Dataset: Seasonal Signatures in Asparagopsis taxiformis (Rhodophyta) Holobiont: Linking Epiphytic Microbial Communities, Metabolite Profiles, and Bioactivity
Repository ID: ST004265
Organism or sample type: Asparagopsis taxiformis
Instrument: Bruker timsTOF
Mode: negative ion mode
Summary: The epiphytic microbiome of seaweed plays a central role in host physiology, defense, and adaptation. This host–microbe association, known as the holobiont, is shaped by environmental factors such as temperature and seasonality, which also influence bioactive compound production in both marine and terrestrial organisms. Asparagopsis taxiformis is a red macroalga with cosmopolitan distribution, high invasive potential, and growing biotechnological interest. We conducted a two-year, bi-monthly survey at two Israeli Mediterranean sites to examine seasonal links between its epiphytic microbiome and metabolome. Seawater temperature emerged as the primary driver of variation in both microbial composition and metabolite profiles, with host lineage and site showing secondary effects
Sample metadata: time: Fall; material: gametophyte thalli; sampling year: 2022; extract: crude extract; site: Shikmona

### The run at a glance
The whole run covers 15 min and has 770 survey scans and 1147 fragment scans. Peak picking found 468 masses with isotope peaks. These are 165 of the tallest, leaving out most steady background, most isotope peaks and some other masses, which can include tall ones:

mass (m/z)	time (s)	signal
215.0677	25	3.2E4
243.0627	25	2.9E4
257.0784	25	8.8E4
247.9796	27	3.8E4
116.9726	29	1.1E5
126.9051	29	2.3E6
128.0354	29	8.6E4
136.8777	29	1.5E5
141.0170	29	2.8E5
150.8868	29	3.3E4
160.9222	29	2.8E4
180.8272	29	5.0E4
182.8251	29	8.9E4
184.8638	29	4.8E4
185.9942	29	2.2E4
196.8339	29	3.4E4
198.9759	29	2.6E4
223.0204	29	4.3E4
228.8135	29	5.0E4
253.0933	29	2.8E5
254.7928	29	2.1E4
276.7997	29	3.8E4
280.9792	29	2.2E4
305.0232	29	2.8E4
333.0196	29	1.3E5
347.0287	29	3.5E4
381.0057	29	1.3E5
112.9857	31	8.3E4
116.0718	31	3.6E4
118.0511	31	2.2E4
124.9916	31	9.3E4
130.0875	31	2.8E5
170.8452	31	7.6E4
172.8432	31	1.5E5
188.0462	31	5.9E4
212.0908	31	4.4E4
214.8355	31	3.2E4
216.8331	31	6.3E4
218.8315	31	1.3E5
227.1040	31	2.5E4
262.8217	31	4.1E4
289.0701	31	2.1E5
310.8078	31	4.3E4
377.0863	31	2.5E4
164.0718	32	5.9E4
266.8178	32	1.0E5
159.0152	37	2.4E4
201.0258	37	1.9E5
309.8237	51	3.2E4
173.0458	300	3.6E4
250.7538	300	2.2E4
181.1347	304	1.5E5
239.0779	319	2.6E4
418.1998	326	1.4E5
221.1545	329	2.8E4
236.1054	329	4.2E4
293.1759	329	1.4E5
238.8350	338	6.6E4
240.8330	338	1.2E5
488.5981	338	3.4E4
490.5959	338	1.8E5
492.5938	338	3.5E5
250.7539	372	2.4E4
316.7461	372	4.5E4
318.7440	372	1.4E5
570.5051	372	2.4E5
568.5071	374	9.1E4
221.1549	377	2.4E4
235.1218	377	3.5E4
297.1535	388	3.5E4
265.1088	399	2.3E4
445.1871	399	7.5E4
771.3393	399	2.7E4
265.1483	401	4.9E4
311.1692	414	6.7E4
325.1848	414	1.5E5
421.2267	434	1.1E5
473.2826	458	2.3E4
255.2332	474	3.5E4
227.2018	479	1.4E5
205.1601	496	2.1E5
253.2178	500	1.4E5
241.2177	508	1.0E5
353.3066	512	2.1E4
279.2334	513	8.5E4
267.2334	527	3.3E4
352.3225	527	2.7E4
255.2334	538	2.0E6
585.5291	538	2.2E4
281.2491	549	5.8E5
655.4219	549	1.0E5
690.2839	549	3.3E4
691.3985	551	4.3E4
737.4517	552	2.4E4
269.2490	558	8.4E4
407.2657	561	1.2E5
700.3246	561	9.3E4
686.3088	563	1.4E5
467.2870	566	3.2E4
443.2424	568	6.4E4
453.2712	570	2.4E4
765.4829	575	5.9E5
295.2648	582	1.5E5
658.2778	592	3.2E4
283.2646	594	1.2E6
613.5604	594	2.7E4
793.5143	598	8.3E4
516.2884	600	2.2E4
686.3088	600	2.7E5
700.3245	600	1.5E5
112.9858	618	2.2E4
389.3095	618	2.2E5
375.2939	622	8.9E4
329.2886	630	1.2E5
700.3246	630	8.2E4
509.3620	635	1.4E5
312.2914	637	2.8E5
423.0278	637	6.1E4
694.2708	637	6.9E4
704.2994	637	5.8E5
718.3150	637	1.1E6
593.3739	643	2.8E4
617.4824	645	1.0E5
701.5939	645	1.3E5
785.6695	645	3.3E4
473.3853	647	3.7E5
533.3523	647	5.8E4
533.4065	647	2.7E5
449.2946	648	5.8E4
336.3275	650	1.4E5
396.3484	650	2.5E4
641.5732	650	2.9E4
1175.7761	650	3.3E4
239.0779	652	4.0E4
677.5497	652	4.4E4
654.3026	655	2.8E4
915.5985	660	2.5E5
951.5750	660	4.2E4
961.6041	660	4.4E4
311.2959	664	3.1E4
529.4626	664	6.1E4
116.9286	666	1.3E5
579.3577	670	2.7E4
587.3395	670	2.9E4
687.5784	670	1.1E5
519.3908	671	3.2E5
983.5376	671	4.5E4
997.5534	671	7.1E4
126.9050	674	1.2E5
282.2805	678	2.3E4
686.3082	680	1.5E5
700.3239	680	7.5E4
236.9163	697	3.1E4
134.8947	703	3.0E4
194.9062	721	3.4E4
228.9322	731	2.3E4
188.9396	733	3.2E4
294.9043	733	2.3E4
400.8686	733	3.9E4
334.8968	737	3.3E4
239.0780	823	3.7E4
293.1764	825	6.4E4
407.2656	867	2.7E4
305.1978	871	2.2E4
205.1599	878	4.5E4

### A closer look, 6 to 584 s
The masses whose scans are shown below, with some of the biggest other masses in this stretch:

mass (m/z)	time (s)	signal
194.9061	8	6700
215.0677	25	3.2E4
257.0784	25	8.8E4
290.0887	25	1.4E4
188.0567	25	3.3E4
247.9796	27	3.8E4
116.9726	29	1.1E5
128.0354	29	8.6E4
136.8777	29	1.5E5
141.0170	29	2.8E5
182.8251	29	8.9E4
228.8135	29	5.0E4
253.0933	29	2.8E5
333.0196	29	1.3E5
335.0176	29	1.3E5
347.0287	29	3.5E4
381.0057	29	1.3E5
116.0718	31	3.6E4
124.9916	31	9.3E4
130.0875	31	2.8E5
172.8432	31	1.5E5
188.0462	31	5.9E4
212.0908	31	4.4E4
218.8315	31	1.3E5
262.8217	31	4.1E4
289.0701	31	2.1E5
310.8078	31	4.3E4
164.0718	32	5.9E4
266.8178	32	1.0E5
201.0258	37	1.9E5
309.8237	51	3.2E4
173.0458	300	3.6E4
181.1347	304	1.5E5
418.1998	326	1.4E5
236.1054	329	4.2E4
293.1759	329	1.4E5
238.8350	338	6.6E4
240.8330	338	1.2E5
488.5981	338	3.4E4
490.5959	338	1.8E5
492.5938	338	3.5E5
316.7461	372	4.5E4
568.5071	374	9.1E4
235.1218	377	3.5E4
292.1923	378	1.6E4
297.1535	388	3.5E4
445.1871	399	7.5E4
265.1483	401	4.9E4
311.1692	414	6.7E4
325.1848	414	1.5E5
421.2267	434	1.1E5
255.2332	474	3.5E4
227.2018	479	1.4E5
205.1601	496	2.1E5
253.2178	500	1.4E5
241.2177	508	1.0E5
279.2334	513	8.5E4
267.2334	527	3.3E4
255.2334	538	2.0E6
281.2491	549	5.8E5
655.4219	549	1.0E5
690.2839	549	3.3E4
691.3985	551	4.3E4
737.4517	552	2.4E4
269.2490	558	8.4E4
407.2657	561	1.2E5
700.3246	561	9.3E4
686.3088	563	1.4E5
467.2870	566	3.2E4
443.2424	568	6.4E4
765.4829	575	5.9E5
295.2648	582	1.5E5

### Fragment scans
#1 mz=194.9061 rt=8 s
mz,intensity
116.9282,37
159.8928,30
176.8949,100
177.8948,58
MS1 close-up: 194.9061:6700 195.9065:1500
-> Reads as inorganic or metal-containing ion. Confidence 0.80.

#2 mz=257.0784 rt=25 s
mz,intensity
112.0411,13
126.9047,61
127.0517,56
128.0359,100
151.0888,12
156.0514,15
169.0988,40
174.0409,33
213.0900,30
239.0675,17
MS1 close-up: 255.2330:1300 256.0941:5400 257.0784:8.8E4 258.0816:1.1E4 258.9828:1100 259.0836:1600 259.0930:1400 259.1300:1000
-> Ion formula C10H13N2O6-; adduct and structure open. Confidence 0.98. Class: Carboxylic acids and derivatives.
Peak formulas, by exact mass: 112.0411 C5H6NO2- | 127.0517 C5H7N2O2- | 128.0359 C5H6NO3- | 151.0888 C8H11N2O- | 169.0988 C8H13N2O2- loss of C2O4 | 174.0409 C6H8NO5- loss of C4H5NO | 239.0675 C10H11N2O5- loss of H2O

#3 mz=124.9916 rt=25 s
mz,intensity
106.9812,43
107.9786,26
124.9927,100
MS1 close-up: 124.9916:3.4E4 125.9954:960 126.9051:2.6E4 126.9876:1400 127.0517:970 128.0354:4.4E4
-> C2H5O4S-; most likely C2H6O4S as [M-H]-. No structure assigned. This scan alone may not settle the call. Confidence 0.78.
Peak formulas, by exact mass: 106.9812 C2H3O3S- loss of H2O | 124.9927 C2H5O4S- precursor
Ranked candidates for C2H6O4S [M-H]-: Isethionic acid, O=S(=O)(O)CCO (0.44) | 1-sulfanylethane-1,1,2,2-tetrol, OC(O)C(O)(O)S (0.07) | 2-sulfanylethane-1,1,1,2-tetrol, OC(S)C(O)(O)O (0.04) | none of these (0.45)

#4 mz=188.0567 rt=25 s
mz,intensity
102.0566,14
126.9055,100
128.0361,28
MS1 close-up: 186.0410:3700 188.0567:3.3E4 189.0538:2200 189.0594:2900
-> Ion formula C7H10NO5-; adduct and structure open. Some main peaks are unassigned, so the spectrum may be mixed.

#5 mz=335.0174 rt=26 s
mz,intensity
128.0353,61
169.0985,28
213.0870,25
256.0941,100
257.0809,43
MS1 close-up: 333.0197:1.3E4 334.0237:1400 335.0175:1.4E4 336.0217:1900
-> Unassigned.

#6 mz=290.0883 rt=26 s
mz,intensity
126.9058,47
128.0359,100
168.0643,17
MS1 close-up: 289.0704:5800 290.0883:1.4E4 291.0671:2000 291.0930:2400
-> C11H16NO8-; most likely C11H17NO8 as [M-H]-. No structure assigned. Confidence 0.78.
Peak formulas, by exact mass: 128.0359 C5H6NO3-
Ranked candidates for C11H17NO8 [M-H]-: O=CC(O)C(O)C(O)C(O)COC(=O)C1CCC(=O)N1 (0.28) | none of these (0.72)

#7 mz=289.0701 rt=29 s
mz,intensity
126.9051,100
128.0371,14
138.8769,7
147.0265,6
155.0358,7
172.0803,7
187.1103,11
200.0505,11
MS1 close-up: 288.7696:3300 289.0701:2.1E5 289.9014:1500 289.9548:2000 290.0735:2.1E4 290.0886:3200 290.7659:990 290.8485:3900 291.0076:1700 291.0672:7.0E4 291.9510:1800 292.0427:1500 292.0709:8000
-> Ion formula C9H18ClO8-; adduct and structure open. Another ion of the same compound would help confirm this. Some main peaks are unassigned, so the spectrum may be mixed.

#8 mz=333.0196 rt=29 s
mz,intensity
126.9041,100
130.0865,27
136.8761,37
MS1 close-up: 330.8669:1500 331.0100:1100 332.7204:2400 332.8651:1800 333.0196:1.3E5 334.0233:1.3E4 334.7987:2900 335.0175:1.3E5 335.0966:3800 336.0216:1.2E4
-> Best ion formula, uncertain: C9H18BrO8-. This scan alone may not settle the call. Confidence 0.70.

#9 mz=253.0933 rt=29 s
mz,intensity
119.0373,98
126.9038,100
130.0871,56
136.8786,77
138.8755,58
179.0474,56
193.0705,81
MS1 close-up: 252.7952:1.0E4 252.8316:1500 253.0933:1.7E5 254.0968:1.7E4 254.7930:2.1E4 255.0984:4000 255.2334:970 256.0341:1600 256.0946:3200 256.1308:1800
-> Ion formula C9H17O8-; adduct and structure open. Some main peaks are unassigned, so the spectrum may be mixed.

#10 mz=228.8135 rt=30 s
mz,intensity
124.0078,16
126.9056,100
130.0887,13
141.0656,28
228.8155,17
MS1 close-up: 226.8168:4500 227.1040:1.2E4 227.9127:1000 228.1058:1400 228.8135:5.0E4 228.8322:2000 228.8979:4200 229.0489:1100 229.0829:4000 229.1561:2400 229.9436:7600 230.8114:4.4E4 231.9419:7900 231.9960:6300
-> Reads as inorganic or metal-containing ion. This scan alone may not settle the call. Confidence 0.78.

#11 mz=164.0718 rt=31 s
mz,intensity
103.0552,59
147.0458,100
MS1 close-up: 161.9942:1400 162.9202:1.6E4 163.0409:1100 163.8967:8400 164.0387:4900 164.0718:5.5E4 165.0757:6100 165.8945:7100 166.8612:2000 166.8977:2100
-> C9H10NO2-; most likely C9H11NO2 as [M-H]-. No structure assigned. Confidence 0.78.
Peak formulas, by exact mass: 103.0552 C8H7- loss of CH3NO2 | 147.0458 C9H7O2- loss of NH3
Ranked candidates for C9H11NO2 [M-H]-: Phenylalanine, NC(Cc1ccccc1)C(=O)O (0.13) | none of these (0.87)

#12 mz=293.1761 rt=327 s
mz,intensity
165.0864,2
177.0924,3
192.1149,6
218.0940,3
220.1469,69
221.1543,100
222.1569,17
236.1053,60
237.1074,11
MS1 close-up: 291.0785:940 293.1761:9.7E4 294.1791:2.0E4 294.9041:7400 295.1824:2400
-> Ion formula C17H25O4-; adduct and structure open. Confidence 1.00.
Peak formulas, by exact mass: 220.1469 C14H20O2-• | 221.1543 C14H21O2- loss of C3H4O2 | 236.1053 C13H16O4-•

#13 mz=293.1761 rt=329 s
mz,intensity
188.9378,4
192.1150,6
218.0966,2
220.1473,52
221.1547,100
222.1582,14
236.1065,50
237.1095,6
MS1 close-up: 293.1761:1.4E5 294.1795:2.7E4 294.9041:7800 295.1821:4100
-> Ion formula C17H25O4-; adduct and structure open. Confidence 1.00.
Peak formulas, by exact mass: 220.1473 C14H20O2-• | 221.1547 C14H21O2- loss of C3H4O2 | 236.1065 C13H16O4-•

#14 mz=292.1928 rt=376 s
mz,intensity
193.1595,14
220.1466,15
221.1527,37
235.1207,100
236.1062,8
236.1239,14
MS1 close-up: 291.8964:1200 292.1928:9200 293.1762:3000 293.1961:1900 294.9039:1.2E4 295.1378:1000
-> C17H26NO3-; most likely C17H27NO3 as [M-H]-. No structure assigned. Confidence 0.97.
Peak formulas, by exact mass: 193.1595 C13H21O- loss of C4H5NO2 | 220.1466 C14H20O2-• | 235.1207 C13H17NO3-•

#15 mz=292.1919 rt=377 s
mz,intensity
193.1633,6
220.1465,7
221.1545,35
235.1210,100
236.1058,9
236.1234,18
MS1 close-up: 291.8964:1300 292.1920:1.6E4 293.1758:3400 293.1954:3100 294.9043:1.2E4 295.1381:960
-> C17H26NO3-; most likely C17H27NO3 as [M-H]-. No structure assigned. Confidence 0.98.
Peak formulas, by exact mass: 221.1545 C14H21O2- loss of C3H5NO | 235.1210 C13H17NO3-•

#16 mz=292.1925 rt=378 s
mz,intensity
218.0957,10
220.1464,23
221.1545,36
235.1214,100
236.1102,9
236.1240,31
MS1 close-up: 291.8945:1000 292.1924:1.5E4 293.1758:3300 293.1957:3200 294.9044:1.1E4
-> C17H26NO3-; most likely C17H27NO3 as [M-H]-. No structure assigned. Confidence 0.98.
Peak formulas, by exact mass: 220.1464 C14H20O2-• | 221.1545 C14H21O2- loss of C3H5NO | 235.1214 C13H17NO3-•

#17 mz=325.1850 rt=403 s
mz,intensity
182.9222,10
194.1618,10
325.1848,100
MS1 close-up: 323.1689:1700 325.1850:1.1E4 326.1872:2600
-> Ion formula C18H29O3S-; adduct and structure open. This scan alone may not settle the call.

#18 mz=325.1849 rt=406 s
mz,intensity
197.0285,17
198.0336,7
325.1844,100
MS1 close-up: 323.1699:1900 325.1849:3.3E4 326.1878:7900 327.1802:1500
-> C18H29O3S-; most likely C18H30O3S as [M-H]-. No structure assigned. Confidence 0.99. Class: Benzene and substituted derivatives.
Peak formulas, by exact mass: 197.0285 C9H9O3S- | 325.1844 C18H29O3S- precursor
Ranked candidates for C18H30O3S [M-H]-: 4-(2-methylundecan-2-yl)benzenesulfonic acid, CCCCCCCCCC(C)(C)c1ccc(S(=O)(=O)O)cc1 (0.07) | 4-(2,4,4,6,6-pentamethylheptan-2-yl)benzenesulfonic acid, CC(C)(C)CC(C)(C)CC(C)(C)c1ccc(S(=O)(=O)O)cc1 (0.04) | none of these (0.89)

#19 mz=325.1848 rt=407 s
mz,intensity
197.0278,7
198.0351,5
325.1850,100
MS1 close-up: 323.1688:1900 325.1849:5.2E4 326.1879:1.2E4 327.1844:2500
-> C18H29O3S-; most likely C18H30O3S as [M-H]-. No structure assigned. Confidence 0.99. Class: Benzene and substituted derivatives.
Peak formulas, by exact mass: 197.0278 C9H9O3S- | 198.0351 C9H10O3S-• | 325.1850 C18H29O3S- precursor
Ranked candidates for C18H30O3S [M-H]-: 4-(2-methylundecan-2-yl)benzenesulfonic acid, CCCCCCCCCC(C)(C)c1ccc(S(=O)(=O)O)cc1 (0.07) | 4-(2,4,4,6,6-pentamethylheptan-2-yl)benzenesulfonic acid, CC(C)(C)CC(C)(C)CC(C)(C)c1ccc(S(=O)(=O)O)cc1 (0.04) | none of these (0.89)

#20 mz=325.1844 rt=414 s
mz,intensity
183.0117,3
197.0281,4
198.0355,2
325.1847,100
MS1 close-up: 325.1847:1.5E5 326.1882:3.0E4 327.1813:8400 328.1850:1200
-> C18H29O3S-; most likely C18H30O3S as [M-H]-. No structure assigned. Confidence 0.99. Class: Benzene and substituted derivatives.
Peak formulas, by exact mass: 183.0117 C8H7O3S- | 197.0281 C9H9O3S- | 198.0355 C9H10O3S-• | 325.1847 C18H29O3S- precursor
Ranked candidates for C18H30O3S [M-H]-: 4-dodecan-3-ylbenzenesulfonic acid, CCCCCCCCCC(CC)c1ccc(S(=O)(=O)O)cc1 (0.28) | none of these (0.72)

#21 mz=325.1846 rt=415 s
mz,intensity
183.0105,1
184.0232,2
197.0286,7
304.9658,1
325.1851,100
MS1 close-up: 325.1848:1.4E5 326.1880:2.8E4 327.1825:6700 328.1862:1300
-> C18H29O3S-; most likely C18H30O3S as [M-H]-. No structure assigned. Confidence 0.98.
Peak formulas, by exact mass: 197.0286 C9H9O3S- | 325.1851 C18H29O3S- precursor
Ranked candidates for C18H30O3S [M-H]-: Dodecylbenzenesulfonic acid, CCCCCCCCCCCCc1ccc(S(=O)(=O)O)cc1 (0.26) | 4-dodecan-2-ylbenzenesulfonic acid, CCCCCCCCCCC(C)c1ccc(S(=O)(=O)O)cc1 (0.04) | 4-dodecan-3-ylbenzenesulfonic acid, CCCCCCCCCC(CC)c1ccc(S(=O)(=O)O)cc1 (0.03) | none of these (0.67)

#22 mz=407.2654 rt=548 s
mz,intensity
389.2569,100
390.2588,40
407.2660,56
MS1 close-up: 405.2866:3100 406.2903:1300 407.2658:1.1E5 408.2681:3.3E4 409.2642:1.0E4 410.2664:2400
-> Ion formula C20H39O8-; adduct and structure open. This scan alone may not settle the call.

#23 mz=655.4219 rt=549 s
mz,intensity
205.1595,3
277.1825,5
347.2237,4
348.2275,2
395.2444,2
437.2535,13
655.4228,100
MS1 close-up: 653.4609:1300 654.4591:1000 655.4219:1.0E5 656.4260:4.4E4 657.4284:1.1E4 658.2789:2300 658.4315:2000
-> C39H59O8-; most likely C39H60O8 as [M-H]-. No structure assigned. Confidence 0.98. Class: Benzene and substituted derivatives.
Peak formulas, by exact mass: 205.1595 C14H21O- | 347.2237 C21H31O4- | 395.2444 C22H35O6- | 437.2535 C24H37O7- | 655.4228 C39H59O8- precursor
Ranked candidates for C39H60O8 [M-H]-: CC(C)(C)c1cc(CCC(=O)OCC(CO)(CO)COC(=O)CCc2cc(C(C)(C)C)c(O)c(C(C)(C)C)c2)cc(C(C)(C)C)c1O (0.60) | none of these (0.40)

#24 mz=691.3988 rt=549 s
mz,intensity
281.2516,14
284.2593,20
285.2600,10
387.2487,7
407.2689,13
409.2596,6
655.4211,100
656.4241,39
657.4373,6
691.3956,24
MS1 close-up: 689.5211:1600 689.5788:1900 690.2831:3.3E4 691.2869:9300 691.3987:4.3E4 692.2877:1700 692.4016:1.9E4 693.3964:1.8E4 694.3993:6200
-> Appears at about the same time as scan 23, and together they fit one molecule, C39H60O8, as [M-H]- there and [M+Cl]- here. The ion is then C39H60ClO8-.
Peak formulas, by exact mass: 409.2596 C23H37O6- | 655.4211 C39H59O8- loss of HCl | 691.3956 C39H60ClO8- precursor

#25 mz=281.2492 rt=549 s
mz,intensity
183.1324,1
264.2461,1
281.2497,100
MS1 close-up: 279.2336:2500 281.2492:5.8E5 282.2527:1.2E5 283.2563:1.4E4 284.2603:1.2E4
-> Ion formula C18H33O2-; adduct and structure open. This scan alone may not settle the call.

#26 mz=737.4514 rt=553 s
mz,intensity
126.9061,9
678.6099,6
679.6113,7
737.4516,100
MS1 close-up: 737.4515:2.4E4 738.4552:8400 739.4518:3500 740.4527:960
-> Best ion formula, uncertain: C37H69O12S-. This scan alone may not settle the call.

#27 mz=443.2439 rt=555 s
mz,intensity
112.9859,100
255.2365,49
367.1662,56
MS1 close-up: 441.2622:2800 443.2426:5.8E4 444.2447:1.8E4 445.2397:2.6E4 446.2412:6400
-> Ion formula C26H35O6-; adduct and structure open. This scan alone may not settle the call. Some main peaks are unassigned, so the spectrum may be mixed.

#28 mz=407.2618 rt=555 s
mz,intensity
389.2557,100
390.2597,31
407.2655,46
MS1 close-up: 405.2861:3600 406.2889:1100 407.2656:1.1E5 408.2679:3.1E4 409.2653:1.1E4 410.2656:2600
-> Best ion formula, uncertain: C24H39O3S-. This scan alone may not settle the call.

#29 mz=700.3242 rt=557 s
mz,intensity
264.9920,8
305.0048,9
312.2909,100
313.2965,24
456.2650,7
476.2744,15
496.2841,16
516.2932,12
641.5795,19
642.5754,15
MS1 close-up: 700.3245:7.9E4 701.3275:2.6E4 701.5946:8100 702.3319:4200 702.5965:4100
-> Ion C39H45F2N5O3P-; neutral C39H46F2N5O3P, RDBE 19; structure open.

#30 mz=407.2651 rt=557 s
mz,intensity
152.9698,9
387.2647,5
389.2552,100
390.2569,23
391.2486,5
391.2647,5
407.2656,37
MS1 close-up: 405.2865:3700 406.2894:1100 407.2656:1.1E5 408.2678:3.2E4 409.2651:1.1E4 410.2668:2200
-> Ion formula C20H39O8-; adduct and structure open. This scan alone may not settle the call. Confidence 0.91.
Peak formulas, by exact mass: 389.2552 C20H37O7- loss of H2O | 407.2656 C20H39O8- precursor

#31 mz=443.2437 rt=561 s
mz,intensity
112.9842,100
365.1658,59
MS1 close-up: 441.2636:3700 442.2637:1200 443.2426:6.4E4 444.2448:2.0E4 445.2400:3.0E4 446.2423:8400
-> Ion formula C26H35O6-; adduct and structure open. This scan alone may not settle the call. Some main peaks are unassigned, so the spectrum may be mixed.

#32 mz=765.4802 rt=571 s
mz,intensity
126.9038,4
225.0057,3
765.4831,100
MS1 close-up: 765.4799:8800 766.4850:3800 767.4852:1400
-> Best ion formula, uncertain: C39H73O12S-. This scan alone may not settle the call.

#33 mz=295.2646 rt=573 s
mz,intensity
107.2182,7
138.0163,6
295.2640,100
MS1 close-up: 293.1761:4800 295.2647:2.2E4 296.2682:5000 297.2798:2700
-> Ion formula C19H35O2-; adduct and structure open. This scan alone may not settle the call.

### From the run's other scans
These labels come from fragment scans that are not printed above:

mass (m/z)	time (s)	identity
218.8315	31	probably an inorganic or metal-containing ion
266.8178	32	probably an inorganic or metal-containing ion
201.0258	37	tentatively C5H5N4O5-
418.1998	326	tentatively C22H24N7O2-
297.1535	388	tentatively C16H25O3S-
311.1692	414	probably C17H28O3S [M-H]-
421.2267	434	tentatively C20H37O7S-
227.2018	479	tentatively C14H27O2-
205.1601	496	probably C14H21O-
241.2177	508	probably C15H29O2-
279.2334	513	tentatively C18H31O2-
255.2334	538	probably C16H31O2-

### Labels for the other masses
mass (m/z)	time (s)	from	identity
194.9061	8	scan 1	probably an inorganic or metal-containing ion
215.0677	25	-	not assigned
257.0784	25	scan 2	C10H13N2O6-
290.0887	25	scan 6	probably C11H17NO8 [M-H]-
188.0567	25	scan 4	probably C7H10NO5- (the spectrum may be mixed)
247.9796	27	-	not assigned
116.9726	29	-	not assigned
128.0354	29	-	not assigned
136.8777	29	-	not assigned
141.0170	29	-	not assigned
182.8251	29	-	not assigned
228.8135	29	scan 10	probably an inorganic or metal-containing ion
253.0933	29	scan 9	probably C9H17O8- (the spectrum may be mixed)
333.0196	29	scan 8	tentatively C9H18BrO8-
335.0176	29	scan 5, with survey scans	probably an isotope peak of 333.0196
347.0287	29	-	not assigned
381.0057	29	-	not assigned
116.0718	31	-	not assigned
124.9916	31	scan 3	probably C2H6O4S [M-H]-
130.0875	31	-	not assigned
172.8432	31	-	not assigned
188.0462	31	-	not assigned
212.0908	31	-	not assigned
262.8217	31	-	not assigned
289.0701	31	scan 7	probably C9H18ClO8- (the spectrum may be mixed)
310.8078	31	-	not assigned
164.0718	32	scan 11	probably C9H11NO2 [M-H]-
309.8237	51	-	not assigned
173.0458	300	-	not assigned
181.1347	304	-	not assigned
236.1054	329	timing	probably an in-source fragment of the molecule that gives 293.1759 (C17H25O4-)
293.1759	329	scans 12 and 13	C17H25O4-
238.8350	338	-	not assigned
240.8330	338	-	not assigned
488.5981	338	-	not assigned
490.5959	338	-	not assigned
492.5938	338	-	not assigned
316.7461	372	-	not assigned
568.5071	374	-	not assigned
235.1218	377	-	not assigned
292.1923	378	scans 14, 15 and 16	probably C17H27NO3 [M-H]-
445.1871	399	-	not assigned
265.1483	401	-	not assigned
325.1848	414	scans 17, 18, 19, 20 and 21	probably C18H30O3S [M-H]-
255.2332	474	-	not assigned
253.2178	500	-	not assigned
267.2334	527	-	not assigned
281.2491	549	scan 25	probably C18H33O2-
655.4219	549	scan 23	probably C39H60O8 [M-H]-
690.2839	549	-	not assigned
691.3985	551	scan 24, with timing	probably [M+Cl]- of the molecule that gives 655.4219 (C39H60O8)
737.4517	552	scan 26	tentatively C37H69O12S-
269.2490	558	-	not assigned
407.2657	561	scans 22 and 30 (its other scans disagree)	probably C20H39O8-
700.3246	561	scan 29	C39H45F2N5O3P-
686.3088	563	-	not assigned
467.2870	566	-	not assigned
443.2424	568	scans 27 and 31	probably C26H35O6- (the spectrum may be mixed)
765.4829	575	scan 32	tentatively C39H73O12S-
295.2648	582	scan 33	probably C19H35O2-

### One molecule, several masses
- At 549 s, 2 masses probably come from one molecule, C39H60O8: 655.4219 [M-H]- and 691.3985 [M+Cl]-.